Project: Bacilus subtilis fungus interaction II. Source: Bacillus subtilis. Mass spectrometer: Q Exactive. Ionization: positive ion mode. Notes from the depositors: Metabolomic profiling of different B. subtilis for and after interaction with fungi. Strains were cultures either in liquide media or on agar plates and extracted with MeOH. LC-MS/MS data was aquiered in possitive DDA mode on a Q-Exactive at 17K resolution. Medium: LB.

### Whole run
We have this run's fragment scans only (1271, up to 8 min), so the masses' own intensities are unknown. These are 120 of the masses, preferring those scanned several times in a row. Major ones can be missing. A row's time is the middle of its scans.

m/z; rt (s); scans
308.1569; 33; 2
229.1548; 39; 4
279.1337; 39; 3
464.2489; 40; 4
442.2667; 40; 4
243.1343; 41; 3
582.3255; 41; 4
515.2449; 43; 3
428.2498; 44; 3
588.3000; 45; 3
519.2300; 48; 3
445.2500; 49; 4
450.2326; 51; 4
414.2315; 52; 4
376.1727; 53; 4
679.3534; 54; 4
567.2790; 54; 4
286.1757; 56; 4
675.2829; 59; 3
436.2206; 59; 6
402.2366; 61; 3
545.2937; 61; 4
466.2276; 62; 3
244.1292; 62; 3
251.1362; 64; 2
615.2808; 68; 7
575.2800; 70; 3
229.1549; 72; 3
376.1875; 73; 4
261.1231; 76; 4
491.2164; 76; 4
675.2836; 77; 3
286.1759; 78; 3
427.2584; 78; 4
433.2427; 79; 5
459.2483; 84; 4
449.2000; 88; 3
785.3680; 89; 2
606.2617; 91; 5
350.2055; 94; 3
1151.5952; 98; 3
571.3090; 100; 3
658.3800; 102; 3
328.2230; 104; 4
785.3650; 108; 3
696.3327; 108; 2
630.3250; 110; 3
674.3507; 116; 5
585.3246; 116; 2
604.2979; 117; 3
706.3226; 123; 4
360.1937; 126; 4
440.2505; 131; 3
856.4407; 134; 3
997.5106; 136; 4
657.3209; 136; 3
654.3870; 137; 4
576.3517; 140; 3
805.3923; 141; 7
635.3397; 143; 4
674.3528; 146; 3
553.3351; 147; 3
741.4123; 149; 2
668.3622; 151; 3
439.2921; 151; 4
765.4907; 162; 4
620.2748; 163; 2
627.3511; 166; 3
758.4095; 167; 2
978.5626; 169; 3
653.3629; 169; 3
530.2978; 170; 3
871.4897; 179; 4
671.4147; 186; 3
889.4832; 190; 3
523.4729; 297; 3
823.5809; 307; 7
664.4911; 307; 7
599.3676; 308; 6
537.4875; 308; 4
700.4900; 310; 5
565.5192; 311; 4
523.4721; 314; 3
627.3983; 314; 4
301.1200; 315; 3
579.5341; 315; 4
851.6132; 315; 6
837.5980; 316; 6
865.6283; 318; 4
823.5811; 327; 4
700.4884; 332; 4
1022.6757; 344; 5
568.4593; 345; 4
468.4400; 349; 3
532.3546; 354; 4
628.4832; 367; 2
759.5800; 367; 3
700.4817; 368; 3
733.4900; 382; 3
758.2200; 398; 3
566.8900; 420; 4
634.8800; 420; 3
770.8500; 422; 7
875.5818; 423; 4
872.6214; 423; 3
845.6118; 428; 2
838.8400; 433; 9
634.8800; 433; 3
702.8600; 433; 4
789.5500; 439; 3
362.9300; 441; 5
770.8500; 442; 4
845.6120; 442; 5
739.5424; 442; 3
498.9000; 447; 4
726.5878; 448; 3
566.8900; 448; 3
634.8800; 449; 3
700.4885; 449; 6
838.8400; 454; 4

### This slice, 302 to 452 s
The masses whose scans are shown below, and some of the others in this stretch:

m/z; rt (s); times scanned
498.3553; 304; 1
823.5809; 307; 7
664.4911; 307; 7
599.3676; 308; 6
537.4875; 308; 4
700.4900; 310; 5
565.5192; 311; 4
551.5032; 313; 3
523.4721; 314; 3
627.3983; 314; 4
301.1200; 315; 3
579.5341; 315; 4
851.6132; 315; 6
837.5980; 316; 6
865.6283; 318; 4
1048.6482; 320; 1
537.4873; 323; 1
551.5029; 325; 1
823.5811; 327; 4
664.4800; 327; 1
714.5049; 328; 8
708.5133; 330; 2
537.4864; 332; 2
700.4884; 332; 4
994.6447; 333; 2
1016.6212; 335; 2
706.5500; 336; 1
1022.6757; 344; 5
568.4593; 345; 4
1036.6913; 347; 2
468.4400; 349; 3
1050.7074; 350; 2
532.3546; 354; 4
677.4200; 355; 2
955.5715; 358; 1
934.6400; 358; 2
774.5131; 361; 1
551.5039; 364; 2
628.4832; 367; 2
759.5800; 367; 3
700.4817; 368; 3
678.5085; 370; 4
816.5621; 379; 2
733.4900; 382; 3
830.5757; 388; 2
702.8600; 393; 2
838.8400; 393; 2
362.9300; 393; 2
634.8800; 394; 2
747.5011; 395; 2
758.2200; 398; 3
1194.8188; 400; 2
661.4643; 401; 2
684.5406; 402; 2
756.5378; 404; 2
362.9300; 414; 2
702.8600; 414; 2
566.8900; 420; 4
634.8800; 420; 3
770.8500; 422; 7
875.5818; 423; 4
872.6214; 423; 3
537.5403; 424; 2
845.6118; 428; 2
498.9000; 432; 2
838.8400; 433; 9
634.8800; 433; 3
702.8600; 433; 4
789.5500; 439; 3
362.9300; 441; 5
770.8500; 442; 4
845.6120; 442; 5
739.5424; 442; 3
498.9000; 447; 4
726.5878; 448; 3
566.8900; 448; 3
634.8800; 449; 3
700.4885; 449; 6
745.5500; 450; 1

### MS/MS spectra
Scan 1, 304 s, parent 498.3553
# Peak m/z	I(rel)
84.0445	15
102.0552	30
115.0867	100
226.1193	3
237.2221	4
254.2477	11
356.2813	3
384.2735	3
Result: Ion C26H48N3O6+, likely [M+H]+ of C26H47N3O6; structure open. (p = 0.80).
Peak assignments: 254.2477: C16H32NO+; 115.0867: C5H11N2O+; 102.0552: C4H8NO2+; 84.0445: C4H6NO+

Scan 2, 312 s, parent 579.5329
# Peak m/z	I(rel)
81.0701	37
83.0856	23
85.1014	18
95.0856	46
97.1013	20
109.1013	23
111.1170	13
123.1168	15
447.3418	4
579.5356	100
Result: Ion C37H71O4+, likely [M+H-H2O]+ of C37H72O5; structure open. (p = 0.85).
Peak assignments: 579.5356: C37H71O4+ precursor; 123.1168: C9H15+; 111.1170: C8H15+; 109.1013: C8H13+; 97.1013: C7H13+; 95.0856: C7H11+; 85.1014: C6H13+; 83.0856: C6H11+; 81.0701: C6H9+

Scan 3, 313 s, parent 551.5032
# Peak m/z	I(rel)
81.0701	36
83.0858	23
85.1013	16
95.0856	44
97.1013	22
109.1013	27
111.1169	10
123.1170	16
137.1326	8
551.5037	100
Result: Ion formula probably C35H67O4+. (p = 0.70). Class: Glycerolipids.
Peak assignments: 551.5037: C35H67O4+ precursor; 137.1326: C10H17+; 123.1170: C9H15+; 111.1169: C8H15+; 109.1013: C8H13+; 97.1013: C7H13+; 95.0856: C7H11+; 85.1013: C6H13+; 83.0858: C6H11+; 81.0701: C6H9+

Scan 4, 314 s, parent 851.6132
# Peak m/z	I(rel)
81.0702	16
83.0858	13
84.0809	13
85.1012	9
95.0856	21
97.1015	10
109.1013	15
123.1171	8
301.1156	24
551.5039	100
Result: Ion C44H88N2O11P+, likely [M+H]+ of C44H87N2O11P; structure open. (p = 0.91). Class: Glycerophospholipids.
Peak assignments: 551.5039: C35H67O4+; 123.1171: C9H15+; 109.1013: C8H13+; 97.1015: C7H13+; 95.0856: C7H11+; 85.1012: C6H13+; 84.0809: C5H10N+; 83.0858: C6H11+; 81.0702: C6H9+
Structure candidates for C44H87N2O11P [M+H]+, most likely first: CCC(C)CCCCCCCCCCCCC(=O)OCC(COP(=O)(O)OCC(O)COC(=O)C(N)CCCCN)OC(=O)CCCCCCCCCCC(C)CC (0.29); CCCCCCCCCCCCCCCC(=O)OCC(COP(=O)(O)OCC(O)COC(=O)C(N)CCCCN)OC(=O)CCCCCCCCCCCCCCC (0.17); CCCCCCCCCCCCCCCCC(=O)OCC(COP(=O)(O)OCC(O)COC(=O)C(N)CCCCN)OC(=O)CCCCCCCCCCCCCC (0.13); something else (0.41)

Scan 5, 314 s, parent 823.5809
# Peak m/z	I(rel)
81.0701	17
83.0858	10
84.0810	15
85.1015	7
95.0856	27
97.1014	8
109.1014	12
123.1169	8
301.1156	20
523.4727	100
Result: [M+H]+ of C42H83N2O11P; a weak lead is CCCCCCCCCCCCCCC(=O)OCC(COP(=O)(O)OCC(O)COC(=O)C(N)CCCCN)OC(=O)CCCCCCCCCCCCCC or something close to it. (p = 0.52). Class: Glycerophospholipids.
Peak assignments: 523.4727: C33H63O4+; 123.1169: C9H15+; 109.1014: C8H13+; 97.1014: C7H13+; 95.0856: C7H11+; 85.1015: C6H13+; 84.0810: C5H10N+; 83.0858: C6H11+; 81.0701: C6H9+
Structure candidates for C42H83N2O11P [M+H]+, most likely first: CCCCCCCCCCCCCCC(=O)OCC(COP(=O)(O)OCC(O)COC(=O)C(N)CCCCN)OC(=O)CCCCCCCCCCCCCC (0.32); CC(C)CCCCCCCCCCCC(=O)OCC(COP(=O)(O)OCC(O)COC(=O)C(N)CCCCN)OC(=O)CCCCCCCCCCCC(C)C (in silico) (0.06); something else (0.62)

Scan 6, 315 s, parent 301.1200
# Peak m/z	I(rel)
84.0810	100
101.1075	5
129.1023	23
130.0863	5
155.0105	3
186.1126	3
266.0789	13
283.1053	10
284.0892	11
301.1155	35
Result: By mass alone: 130.0863 C6H12NO2+, 129.1023 C6H13N2O+, 101.1075 C5H13N2+, 84.0810 C5H10N+. Possible markers: 84.0810 (lysine or pipecolate immonium). No formula scored well. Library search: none.

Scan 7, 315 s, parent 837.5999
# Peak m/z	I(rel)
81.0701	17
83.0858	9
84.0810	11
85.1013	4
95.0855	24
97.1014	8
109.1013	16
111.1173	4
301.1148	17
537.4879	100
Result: Ion C43H86N2O11P+, likely [M+H]+ of C43H85N2O11P; structure open. (p = 0.82).
Peak assignments: 537.4879: C34H65O4+; 111.1173: C8H15+; 109.1013: C8H13+; 97.1014: C7H13+; 95.0855: C7H11+; 84.0810: C5H10N+; 83.0858: C6H11+; 81.0701: C6H9+
Structure candidates for C43H85N2O11P [M+H]+, most likely first: CCCCCCCCCCCCCCCC(=O)OC(COC(=O)CCCCCCCCCCCCCC)COP(=O)(O)OCC(O)COC(=O)C(N)CCCCN (0.17); CCCCCCCCCCCCCCCC(=O)OCC(COP(=O)(O)OCC(O)COC(=O)C(N)CCCCN)OC(=O)CCCCCCCCCCCCCC (in silico) (0.06); something else (0.77)

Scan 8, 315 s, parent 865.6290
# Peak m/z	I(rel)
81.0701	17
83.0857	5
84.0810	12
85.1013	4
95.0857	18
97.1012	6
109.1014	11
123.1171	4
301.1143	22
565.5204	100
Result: By mass alone: 109.1014 C8H13+, 97.1012 C7H13+, 95.0857 C7H11+, 84.0810 C5H10N+, 83.0857 C6H11+, 81.0701 C6H9+. No formula scored well. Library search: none.

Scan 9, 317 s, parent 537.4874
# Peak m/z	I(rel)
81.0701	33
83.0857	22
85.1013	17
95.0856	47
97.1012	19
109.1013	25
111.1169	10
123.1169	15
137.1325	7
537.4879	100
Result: Tentative formulas, best first: C34H65O4+ 0.89. Assuming C34H65O4+: fragments: 137.1325 C10H17+, 123.1169 C9H15+, 111.1169 C8H15+, 109.1013 C8H13+, 97.1012 C7H13+, 95.0856 C7H11+, 85.1013 C6H13+, 83.0857 C6H11+, 81.0701 C6H9+. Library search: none.

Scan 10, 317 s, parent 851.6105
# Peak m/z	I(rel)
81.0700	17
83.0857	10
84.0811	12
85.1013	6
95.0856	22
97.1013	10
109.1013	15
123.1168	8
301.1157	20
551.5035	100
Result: Ion C44H88N2O11P+, likely [M+H]+ of C44H87N2O11P; structure open. (p = 0.91). Class: Glycerophospholipids.
Peak assignments: 551.5035: C35H67O4+; 123.1168: C9H15+; 109.1013: C8H13+; 97.1013: C7H13+; 95.0856: C7H11+; 85.1013: C6H13+; 84.0811: C5H10N+; 83.0857: C6H11+; 81.0700: C6H9+
Structure candidates for C44H87N2O11P [M+H]+, most likely first: CCC(C)CCCCCCCCCCCCC(=O)OCC(COP(=O)(O)OCC(O)COC(=O)C(N)CCCCN)OC(=O)CCCCCCCCCCC(C)CC (0.29); CCCCCCCCCCCCCCCC(=O)OCC(COP(=O)(O)OCC(O)COC(=O)C(N)CCCCN)OC(=O)CCCCCCCCCCCCCCC (0.17); CCCCCCCCCCCCCCCCC(=O)OCC(COP(=O)(O)OCC(O)COC(=O)C(N)CCCCN)OC(=O)CCCCCCCCCCCCCC (0.13); something else (0.41)

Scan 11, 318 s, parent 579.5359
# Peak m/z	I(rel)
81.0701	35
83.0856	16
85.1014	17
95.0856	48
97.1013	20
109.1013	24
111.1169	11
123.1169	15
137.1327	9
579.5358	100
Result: Ion C37H71O4+, likely [M+H-H2O]+ of C37H72O5; structure open. (p = 0.85). Class: Glycerolipids.
Peak assignments: 579.5358: C37H71O4+ precursor; 137.1327: C10H17+; 123.1169: C9H15+; 111.1169: C8H15+; 109.1013: C8H13+; 97.1013: C7H13+; 95.0856: C7H11+; 85.1014: C6H13+; 83.0856: C6H11+; 81.0701: C6H9+

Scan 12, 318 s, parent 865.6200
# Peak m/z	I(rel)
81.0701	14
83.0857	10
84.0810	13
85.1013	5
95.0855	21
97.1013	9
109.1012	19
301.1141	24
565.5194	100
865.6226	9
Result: By mass alone: 109.1012 C8H13+, 97.1013 C7H13+, 95.0855 C7H11+, 84.0810 C5H10N+, 83.0857 C6H11+, 81.0701 C6H9+. No formula scored well. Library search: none.

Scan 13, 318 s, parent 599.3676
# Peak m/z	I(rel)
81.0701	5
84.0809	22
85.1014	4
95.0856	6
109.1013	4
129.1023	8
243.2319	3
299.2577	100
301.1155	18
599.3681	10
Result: By mass alone: 129.1023 C6H13N2O+, 95.0856 C7H11+, 84.0809 C5H10N+. Possible markers: 84.0809 (lysine or pipecolate immonium). Tentative formulas, best first: C34H51N2O7+ 0.12. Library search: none.

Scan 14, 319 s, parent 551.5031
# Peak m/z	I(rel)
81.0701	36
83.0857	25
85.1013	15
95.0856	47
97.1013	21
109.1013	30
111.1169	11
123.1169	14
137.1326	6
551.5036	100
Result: Ion formula probably C35H67O4+. (p = 0.70). Class: Glycerolipids.
Peak assignments: 551.5036: C35H67O4+ precursor; 137.1326: C10H17+; 123.1169: C9H15+; 111.1169: C8H15+; 109.1013: C8H13+; 97.1013: C7H13+; 95.0856: C7H11+; 85.1013: C6H13+; 83.0857: C6H11+; 81.0701: C6H9+

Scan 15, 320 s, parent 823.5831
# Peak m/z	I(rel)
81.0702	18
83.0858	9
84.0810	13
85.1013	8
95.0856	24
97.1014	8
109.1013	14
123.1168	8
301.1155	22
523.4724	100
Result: [M+H]+ of C42H83N2O11P; a weak lead is CCCCCCCCCCCCCCC(=O)OCC(COP(=O)(O)OCC(O)COC(=O)C(N)CCCCN)OC(=O)CCCCCCCCCCCCCC or something close to it. (p = 0.52). Class: Glycerophospholipids.
Peak assignments: 523.4724: C33H63O4+; 123.1168: C9H15+; 109.1013: C8H13+; 97.1014: C7H13+; 95.0856: C7H11+; 85.1013: C6H13+; 84.0810: C5H10N+; 83.0858: C6H11+; 81.0702: C6H9+
Structure candidates for C42H83N2O11P [M+H]+, most likely first: CCCCCCCCCCCCCCC(=O)OCC(COP(=O)(O)OCC(O)COC(=O)C(N)CCCCN)OC(=O)CCCCCCCCCCCCCC (0.32); CC(C)CCCCCCCCCCCC(=O)OCC(COP(=O)(O)OCC(O)COC(=O)C(N)CCCCN)OC(=O)CCCCCCCCCCCC(C)C (in silico) (0.06); something else (0.62)

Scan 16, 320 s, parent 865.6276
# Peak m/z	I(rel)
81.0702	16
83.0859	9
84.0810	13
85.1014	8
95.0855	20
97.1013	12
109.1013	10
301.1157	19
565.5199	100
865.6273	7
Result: By mass alone: 109.1013 C8H13+, 97.1013 C7H13+, 95.0855 C7H11+, 85.1014 C6H13+, 84.0810 C5H10N+, 83.0859 C6H11+, 81.0702 C6H9+. No formula scored well. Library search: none.

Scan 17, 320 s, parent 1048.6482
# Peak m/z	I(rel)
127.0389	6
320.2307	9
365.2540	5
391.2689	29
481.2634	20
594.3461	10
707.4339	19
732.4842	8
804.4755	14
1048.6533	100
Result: [M+Na]+ of C51H91N7O14; a weak lead is CC(C)CCCCCCCC(O)CC(=O)NC(CCC(=O)O)C(=O)NC(CC(C)C)C(=O)NC(CC(C)C)C(=O)NC(C(=O)NC(CC(=O)O)C(=O)NC(CC(C)C)C(=O)NC(CC(C)C)C(=O)O)C(C)C or something close to it. (p = 0.51).
Peak assignments: 1048.6533: C51H91N7NaO14+ precursor; 127.0389: C6H7O3+

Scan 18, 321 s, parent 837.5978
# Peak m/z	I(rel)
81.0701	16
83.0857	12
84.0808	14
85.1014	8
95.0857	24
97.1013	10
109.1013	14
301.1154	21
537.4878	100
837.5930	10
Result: Ion C43H86N2O11P+, likely [M+H]+ of C43H85N2O11P; structure open. (p = 0.82). Class: Glycerophospholipids.
Peak assignments: 837.5930: C43H86N2O11P+ precursor; 537.4878: C34H65O4+; 109.1013: C8H13+; 97.1013: C7H13+; 95.0857: C7H11+; 85.1014: C6H13+; 84.0808: C5H10N+; 83.0857: C6H11+; 81.0701: C6H9+
Structure candidates for C43H85N2O11P [M+H]+, most likely first: CCCCCCCCCCCCCCCC(=O)OC(COC(=O)CCCCCCCCCCCCCC)COP(=O)(O)OCC(O)COC(=O)C(N)CCCCN (0.17); CCCCCCCCCCCCCCCC(=O)OCC(COP(=O)(O)OCC(O)COC(=O)C(N)CCCCN)OC(=O)CCCCCCCCCCCCCC (in silico) (0.06); something else (0.77)

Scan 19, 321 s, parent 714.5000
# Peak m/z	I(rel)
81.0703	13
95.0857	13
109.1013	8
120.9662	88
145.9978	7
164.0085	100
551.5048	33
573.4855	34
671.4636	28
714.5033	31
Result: By mass alone: 109.1013 C8H13+, 95.0857 C7H11+, 81.0703 C6H9+. No formula scored well. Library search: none.

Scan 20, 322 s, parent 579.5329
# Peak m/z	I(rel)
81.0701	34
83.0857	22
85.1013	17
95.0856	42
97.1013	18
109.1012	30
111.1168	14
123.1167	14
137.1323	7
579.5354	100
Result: Ion C37H71O4+, likely [M+H-H2O]+ of C37H72O5; structure open. (p = 0.85).
Peak assignments: 579.5354: C37H71O4+ precursor; 137.1323: C10H17+; 123.1167: C9H15+; 111.1168: C8H15+; 109.1012: C8H13+; 97.1013: C7H13+; 95.0856: C7H11+; 85.1013: C6H13+; 83.0857: C6H11+; 81.0701: C6H9+

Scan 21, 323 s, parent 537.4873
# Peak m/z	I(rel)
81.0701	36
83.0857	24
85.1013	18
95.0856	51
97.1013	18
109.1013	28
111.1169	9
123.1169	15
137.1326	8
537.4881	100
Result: Tentative formulas, best first: C34H65O4+ 0.86. Assuming C34H65O4+: fragment formulas: 137.1326 C10H17+, 123.1169 C9H15+, 111.1169 C8H15+, 109.1013 C8H13+, 97.1013 C7H13+, 95.0856 C7H11+, 85.1013 C6H13+, 83.0857 C6H11+, 81.0701 C6H9+. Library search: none.

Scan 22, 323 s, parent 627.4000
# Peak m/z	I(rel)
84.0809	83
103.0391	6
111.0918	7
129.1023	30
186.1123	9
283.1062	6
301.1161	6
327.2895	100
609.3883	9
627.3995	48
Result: Tentative formulas, best first: C36H55N2O7+ 0.69. Assuming C36H55N2O7+: peaks explained: 609.3883 C36H53N2O6+, 327.2895 C20H39O3+, 186.1123 C9H16NO3+, 129.1023 C6H13N2O+, 111.0918 C6H11N2+, 103.0391 C4H7O3+, 84.0809 C5H10N+. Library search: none.

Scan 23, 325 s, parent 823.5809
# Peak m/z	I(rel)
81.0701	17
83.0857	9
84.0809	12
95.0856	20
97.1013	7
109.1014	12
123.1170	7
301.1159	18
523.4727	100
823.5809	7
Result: [M+H]+ of C42H83N2O11P; a weak lead is CCCCCCCCCCCCCCC(=O)OCC(COP(=O)(O)OCC(O)COC(=O)C(N)CCCCN)OC(=O)CCCCCCCCCCCCCC or something close to it. (p = 0.52). Class: Glycerophospholipids.
Peak assignments: 823.5809: C42H84N2O11P+ precursor; 523.4727: C33H63O4+; 301.1159: C9H22N2O7P+; 123.1170: C9H15+; 109.1014: C8H13+; 97.1013: C7H13+; 95.0856: C7H11+; 84.0809: C5H10N+; 83.0857: C6H11+; 81.0701: C6H9+
Structure candidates for C42H83N2O11P [M+H]+, most likely first: CCCCCCCCCCCCCCC(=O)OCC(COP(=O)(O)OCC(O)COC(=O)C(N)CCCCN)OC(=O)CCCCCCCCCCCCCC (0.32); CC(C)CCCCCCCCCCCC(=O)OCC(COP(=O)(O)OCC(O)COC(=O)C(N)CCCCN)OC(=O)CCCCCCCCCCCC(C)C (in silico) (0.06); something else (0.62)

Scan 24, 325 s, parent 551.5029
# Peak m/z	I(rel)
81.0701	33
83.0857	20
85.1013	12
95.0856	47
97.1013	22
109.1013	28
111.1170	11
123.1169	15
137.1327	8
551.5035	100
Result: Ion formula probably C35H67O4+. (p = 0.70). Class: Glycerolipids.
Peak assignments: 551.5035: C35H67O4+ precursor; 137.1327: C10H17+; 123.1169: C9H15+; 111.1170: C8H15+; 109.1013: C8H13+; 97.1013: C7H13+; 95.0856: C7H11+; 85.1013: C6H13+; 83.0857: C6H11+; 81.0701: C6H9+

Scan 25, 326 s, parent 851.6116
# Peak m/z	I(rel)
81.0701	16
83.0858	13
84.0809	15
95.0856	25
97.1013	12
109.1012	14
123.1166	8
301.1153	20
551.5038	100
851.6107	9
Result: Ion C44H88N2O11P+, likely [M+H]+ of C44H87N2O11P; structure open. (p = 0.91). Class: Glycerophospholipids.
Peak assignments: 851.6107: C44H88N2O11P+ precursor; 551.5038: C35H67O4+; 123.1166: C9H15+; 109.1012: C8H13+; 97.1013: C7H13+; 95.0856: C7H11+; 84.0809: C5H10N+; 83.0858: C6H11+; 81.0701: C6H9+
Structure candidates for C44H87N2O11P [M+H]+, most likely first: CCC(C)CCCCCCCCCCCCC(=O)OCC(COP(=O)(O)OCC(O)COC(=O)C(N)CCCCN)OC(=O)CCCCCCCCCCC(C)CC (0.29); CCCCCCCCCCCCCCCC(=O)OCC(COP(=O)(O)OCC(O)COC(=O)C(N)CCCCN)OC(=O)CCCCCCCCCCCCCCC (0.17); CCCCCCCCCCCCCCCCC(=O)OCC(COP(=O)(O)OCC(O)COC(=O)C(N)CCCCN)OC(=O)CCCCCCCCCCCCCC (0.13); something else (0.41)

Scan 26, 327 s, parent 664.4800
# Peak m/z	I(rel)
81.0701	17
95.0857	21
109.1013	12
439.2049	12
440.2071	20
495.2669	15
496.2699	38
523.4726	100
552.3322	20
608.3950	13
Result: By mass alone: 109.1013 C8H13+, 95.0857 C7H11+, 81.0701 C6H9+. No formula scored well. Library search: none.

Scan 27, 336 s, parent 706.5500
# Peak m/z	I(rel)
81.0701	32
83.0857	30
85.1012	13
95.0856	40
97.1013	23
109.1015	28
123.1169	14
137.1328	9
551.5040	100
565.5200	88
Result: By mass alone: 137.1328 C10H17+, 123.1169 C9H15+, 109.1015 C8H13+, 97.1013 C7H13+, 95.0856 C7H11+, 85.1012 C6H13+, 83.0857 C6H11+, 81.0701 C6H9+. Tentative formulas, best first: C38H76NO10+ 0.12. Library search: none.

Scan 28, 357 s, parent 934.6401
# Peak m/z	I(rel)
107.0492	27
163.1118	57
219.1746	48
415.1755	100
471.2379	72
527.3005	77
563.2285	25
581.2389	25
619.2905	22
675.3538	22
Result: Likely CC(C)(C)c1cc(CCC(=O)OCC(CO)(COC(=O)CCc2cc(C(C)(C)C)c(O)c(C(C)(C)C)c2)COC(=O)CCc2cc(C(C)(C)C)c(O)c(C(C)(C)C)c2)cc(C(C)(C)C)c1O (C56H84O10, [M+NH4]+). (p = 0.75).
Peak assignments: 581.2389: C32H37O10+; 527.3005: C31H43O7+; 471.2379: C27H35O7+; 415.1755: C23H27O7+; 219.1746: C15H23O+; 163.1118: C11H15O+; 107.0492: C7H7O+ hydroxybenzyl
Structure candidates for C56H84O10 [M+NH4]+, most likely first: CC(C)(C)c1cc(CCC(=O)OCC(CO)(COC(=O)CCc2cc(C(C)(C)C)c(O)c(C(C)(C)C)c2)COC(=O)CCc2cc(C(C)(C)C)c(O)c(C(C)(C)C)c2)cc(C(C)(C)C)c1O (0.75); something else (0.25)

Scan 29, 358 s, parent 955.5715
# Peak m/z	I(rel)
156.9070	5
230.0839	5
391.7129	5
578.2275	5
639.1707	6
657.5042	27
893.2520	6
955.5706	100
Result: Comes out with scan 28, and the two masses fit one molecule, C56H84O10, as [M+NH4]+ there and [M+K]+ here. Tentatively CC(C)(C)c1cc(CCC(=O)OCC(CO)(COC(=O)CCc2cc(C(C)(C)C)c(O)c(C(C)(C)C)c2)COC(=O)CCc2cc(C(C)(C)C)c(O)c(C(C)(C)C)c2)cc(C(C)(C)C)c1O (C56H84O10, [M+K]+). Another ion of the same compound would help confirm this. (p = 0.70).
Peak assignments: 955.5706: C56H84KO10+ precursor; 578.2275: C31H39KO8+•

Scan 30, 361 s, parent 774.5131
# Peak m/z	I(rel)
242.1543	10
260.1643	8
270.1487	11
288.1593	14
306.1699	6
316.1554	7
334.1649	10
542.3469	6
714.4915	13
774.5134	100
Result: Neutral losses: C2H4O2 to 714.4915. No formula scored well. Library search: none.

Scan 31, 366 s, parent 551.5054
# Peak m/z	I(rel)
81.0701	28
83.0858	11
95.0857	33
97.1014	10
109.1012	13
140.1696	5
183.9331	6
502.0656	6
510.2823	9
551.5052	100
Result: By mass alone: 109.1012 C8H13+, 97.1014 C7H13+, 95.0857 C7H11+, 83.0858 C6H11+, 81.0701 C6H9+. Tentative formulas, best first: C35H67O4+ 0.40. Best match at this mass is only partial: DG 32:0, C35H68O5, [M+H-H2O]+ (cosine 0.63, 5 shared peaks).

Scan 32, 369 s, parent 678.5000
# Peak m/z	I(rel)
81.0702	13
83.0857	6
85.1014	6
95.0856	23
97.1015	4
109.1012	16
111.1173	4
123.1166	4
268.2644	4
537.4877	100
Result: By mass alone: 109.1012 C8H13+, 95.0856 C7H11+, 85.1014 C6H13+, 83.0857 C6H11+, 81.0702 C6H9+. No formula scored well. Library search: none.

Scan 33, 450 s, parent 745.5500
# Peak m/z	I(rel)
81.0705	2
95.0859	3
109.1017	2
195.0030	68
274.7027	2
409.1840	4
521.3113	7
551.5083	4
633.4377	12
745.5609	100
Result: Tentative formulas, best first: C40H78N2O8P+ 0.45. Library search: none.

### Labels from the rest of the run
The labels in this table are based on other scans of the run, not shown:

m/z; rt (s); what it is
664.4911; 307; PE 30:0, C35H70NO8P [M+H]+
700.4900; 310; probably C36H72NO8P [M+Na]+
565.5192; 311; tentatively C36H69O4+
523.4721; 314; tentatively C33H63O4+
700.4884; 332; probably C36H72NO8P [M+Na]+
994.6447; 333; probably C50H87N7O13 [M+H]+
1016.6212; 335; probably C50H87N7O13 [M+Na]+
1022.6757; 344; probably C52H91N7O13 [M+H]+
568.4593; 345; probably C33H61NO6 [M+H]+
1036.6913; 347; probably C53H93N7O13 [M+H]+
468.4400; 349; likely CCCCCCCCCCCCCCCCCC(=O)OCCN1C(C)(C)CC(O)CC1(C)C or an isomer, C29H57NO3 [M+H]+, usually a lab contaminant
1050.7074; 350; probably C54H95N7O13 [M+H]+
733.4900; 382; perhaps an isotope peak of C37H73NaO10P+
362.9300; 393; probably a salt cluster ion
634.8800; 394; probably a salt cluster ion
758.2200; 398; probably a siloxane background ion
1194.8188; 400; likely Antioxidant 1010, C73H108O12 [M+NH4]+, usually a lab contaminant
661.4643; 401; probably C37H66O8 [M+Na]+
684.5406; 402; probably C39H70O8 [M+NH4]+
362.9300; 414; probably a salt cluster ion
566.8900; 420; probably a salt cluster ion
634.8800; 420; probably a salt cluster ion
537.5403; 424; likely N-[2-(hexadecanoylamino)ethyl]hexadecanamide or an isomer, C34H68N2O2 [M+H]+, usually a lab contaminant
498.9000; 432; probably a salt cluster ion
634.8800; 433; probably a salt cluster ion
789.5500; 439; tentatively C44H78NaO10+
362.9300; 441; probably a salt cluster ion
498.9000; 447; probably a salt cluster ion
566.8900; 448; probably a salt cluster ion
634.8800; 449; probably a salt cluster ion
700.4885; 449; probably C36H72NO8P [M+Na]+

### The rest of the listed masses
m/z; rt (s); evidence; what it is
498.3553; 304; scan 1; probably C26H47N3O6 [M+H]+
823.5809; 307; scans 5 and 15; tentatively CCCCCCCCCCCCCCC(=O)OCC(COP(=O)(O)OCC(O)COC(=O)C(N)CCCCN)OC(=O)CCCCCCCCCCCCCC or an isomer, C42H83N2O11P [M+H]+
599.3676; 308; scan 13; no label
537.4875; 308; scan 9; no label
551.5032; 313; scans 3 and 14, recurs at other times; tentatively C35H67O4+ (perhaps background, or a peak's tail)
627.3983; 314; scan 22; no label
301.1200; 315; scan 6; no label
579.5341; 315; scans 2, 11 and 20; probably C37H72O5 [M+H-H2O]+
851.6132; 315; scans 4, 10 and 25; probably C44H87N2O11P [M+H]+
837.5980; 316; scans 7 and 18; probably C43H85N2O11P [M+H]+
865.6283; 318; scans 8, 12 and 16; no label
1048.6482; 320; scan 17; tentatively CC(C)CCCCCCCC(O)CC(=O)NC(CCC(=O)O)C(=O)NC(CC(C)C)C(=O)NC(CC(C)C)C(=O)NC(C(=O)NC(CC(=O)O)C(=O)NC(CC(C)C)C(=O)NC(CC(C)C)C(=O)O)C(C)C or an isomer, C51H91N7O14 [M+Na]+
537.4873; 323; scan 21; no label
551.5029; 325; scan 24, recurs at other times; tentatively C35H67O4+ (perhaps background, or a peak's tail)
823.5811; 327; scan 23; tentatively CCCCCCCCCCCCCCC(=O)OCC(COP(=O)(O)OCC(O)COC(=O)C(N)CCCCN)OC(=O)CCCCCCCCCCCCCC or an isomer, C42H83N2O11P [M+H]+
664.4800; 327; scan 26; no label
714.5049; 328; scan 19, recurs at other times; no label (perhaps background, or a peak's tail)
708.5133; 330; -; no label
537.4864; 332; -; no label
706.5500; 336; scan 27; no label
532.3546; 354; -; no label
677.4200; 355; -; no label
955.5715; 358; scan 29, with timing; probably [M+K]+ of the molecule that gives 934.6400 (C56H84O10), usually a lab contaminant
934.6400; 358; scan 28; likely CC(C)(C)c1cc(CCC(=O)OCC(CO)(COC(=O)CCc2cc(C(C)(C)C)c(O)c(C(C)(C)C)c2)COC(=O)CCc2cc(C(C)(C)C)c(O)c(C(C)(C)C)c2)cc(C(C)(C)C)c1O, C56H84O10 [M+NH4]+, usually a lab contaminant
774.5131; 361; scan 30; no label
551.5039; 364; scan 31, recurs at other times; no label (perhaps background, or a peak's tail)
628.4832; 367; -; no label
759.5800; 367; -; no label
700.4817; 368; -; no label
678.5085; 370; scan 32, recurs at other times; no label (perhaps background, or a peak's tail)
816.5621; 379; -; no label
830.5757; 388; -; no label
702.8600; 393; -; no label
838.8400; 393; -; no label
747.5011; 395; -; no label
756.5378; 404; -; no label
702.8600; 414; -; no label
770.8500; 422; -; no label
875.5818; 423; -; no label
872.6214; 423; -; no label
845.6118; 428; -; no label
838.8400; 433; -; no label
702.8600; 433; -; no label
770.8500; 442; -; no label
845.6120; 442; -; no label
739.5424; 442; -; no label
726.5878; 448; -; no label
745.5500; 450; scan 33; no label

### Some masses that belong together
- At 358 s, 2 masses probably come from one molecule, likely CC(C)(C)c1cc(CCC(=O)OCC(CO)(COC(=O)CCc2cc(C(C)(C)C)c(O)c(C(C)(C)C)c2)COC(=O)CCc2cc(C(C)(C)C)c(O)c(C(C)(C)C)c2)cc(C(C)(C)C)c1O (C56H84O10), usually a lab contaminant: 934.6400 [M+NH4]+ and 955.5715 [M+K]+.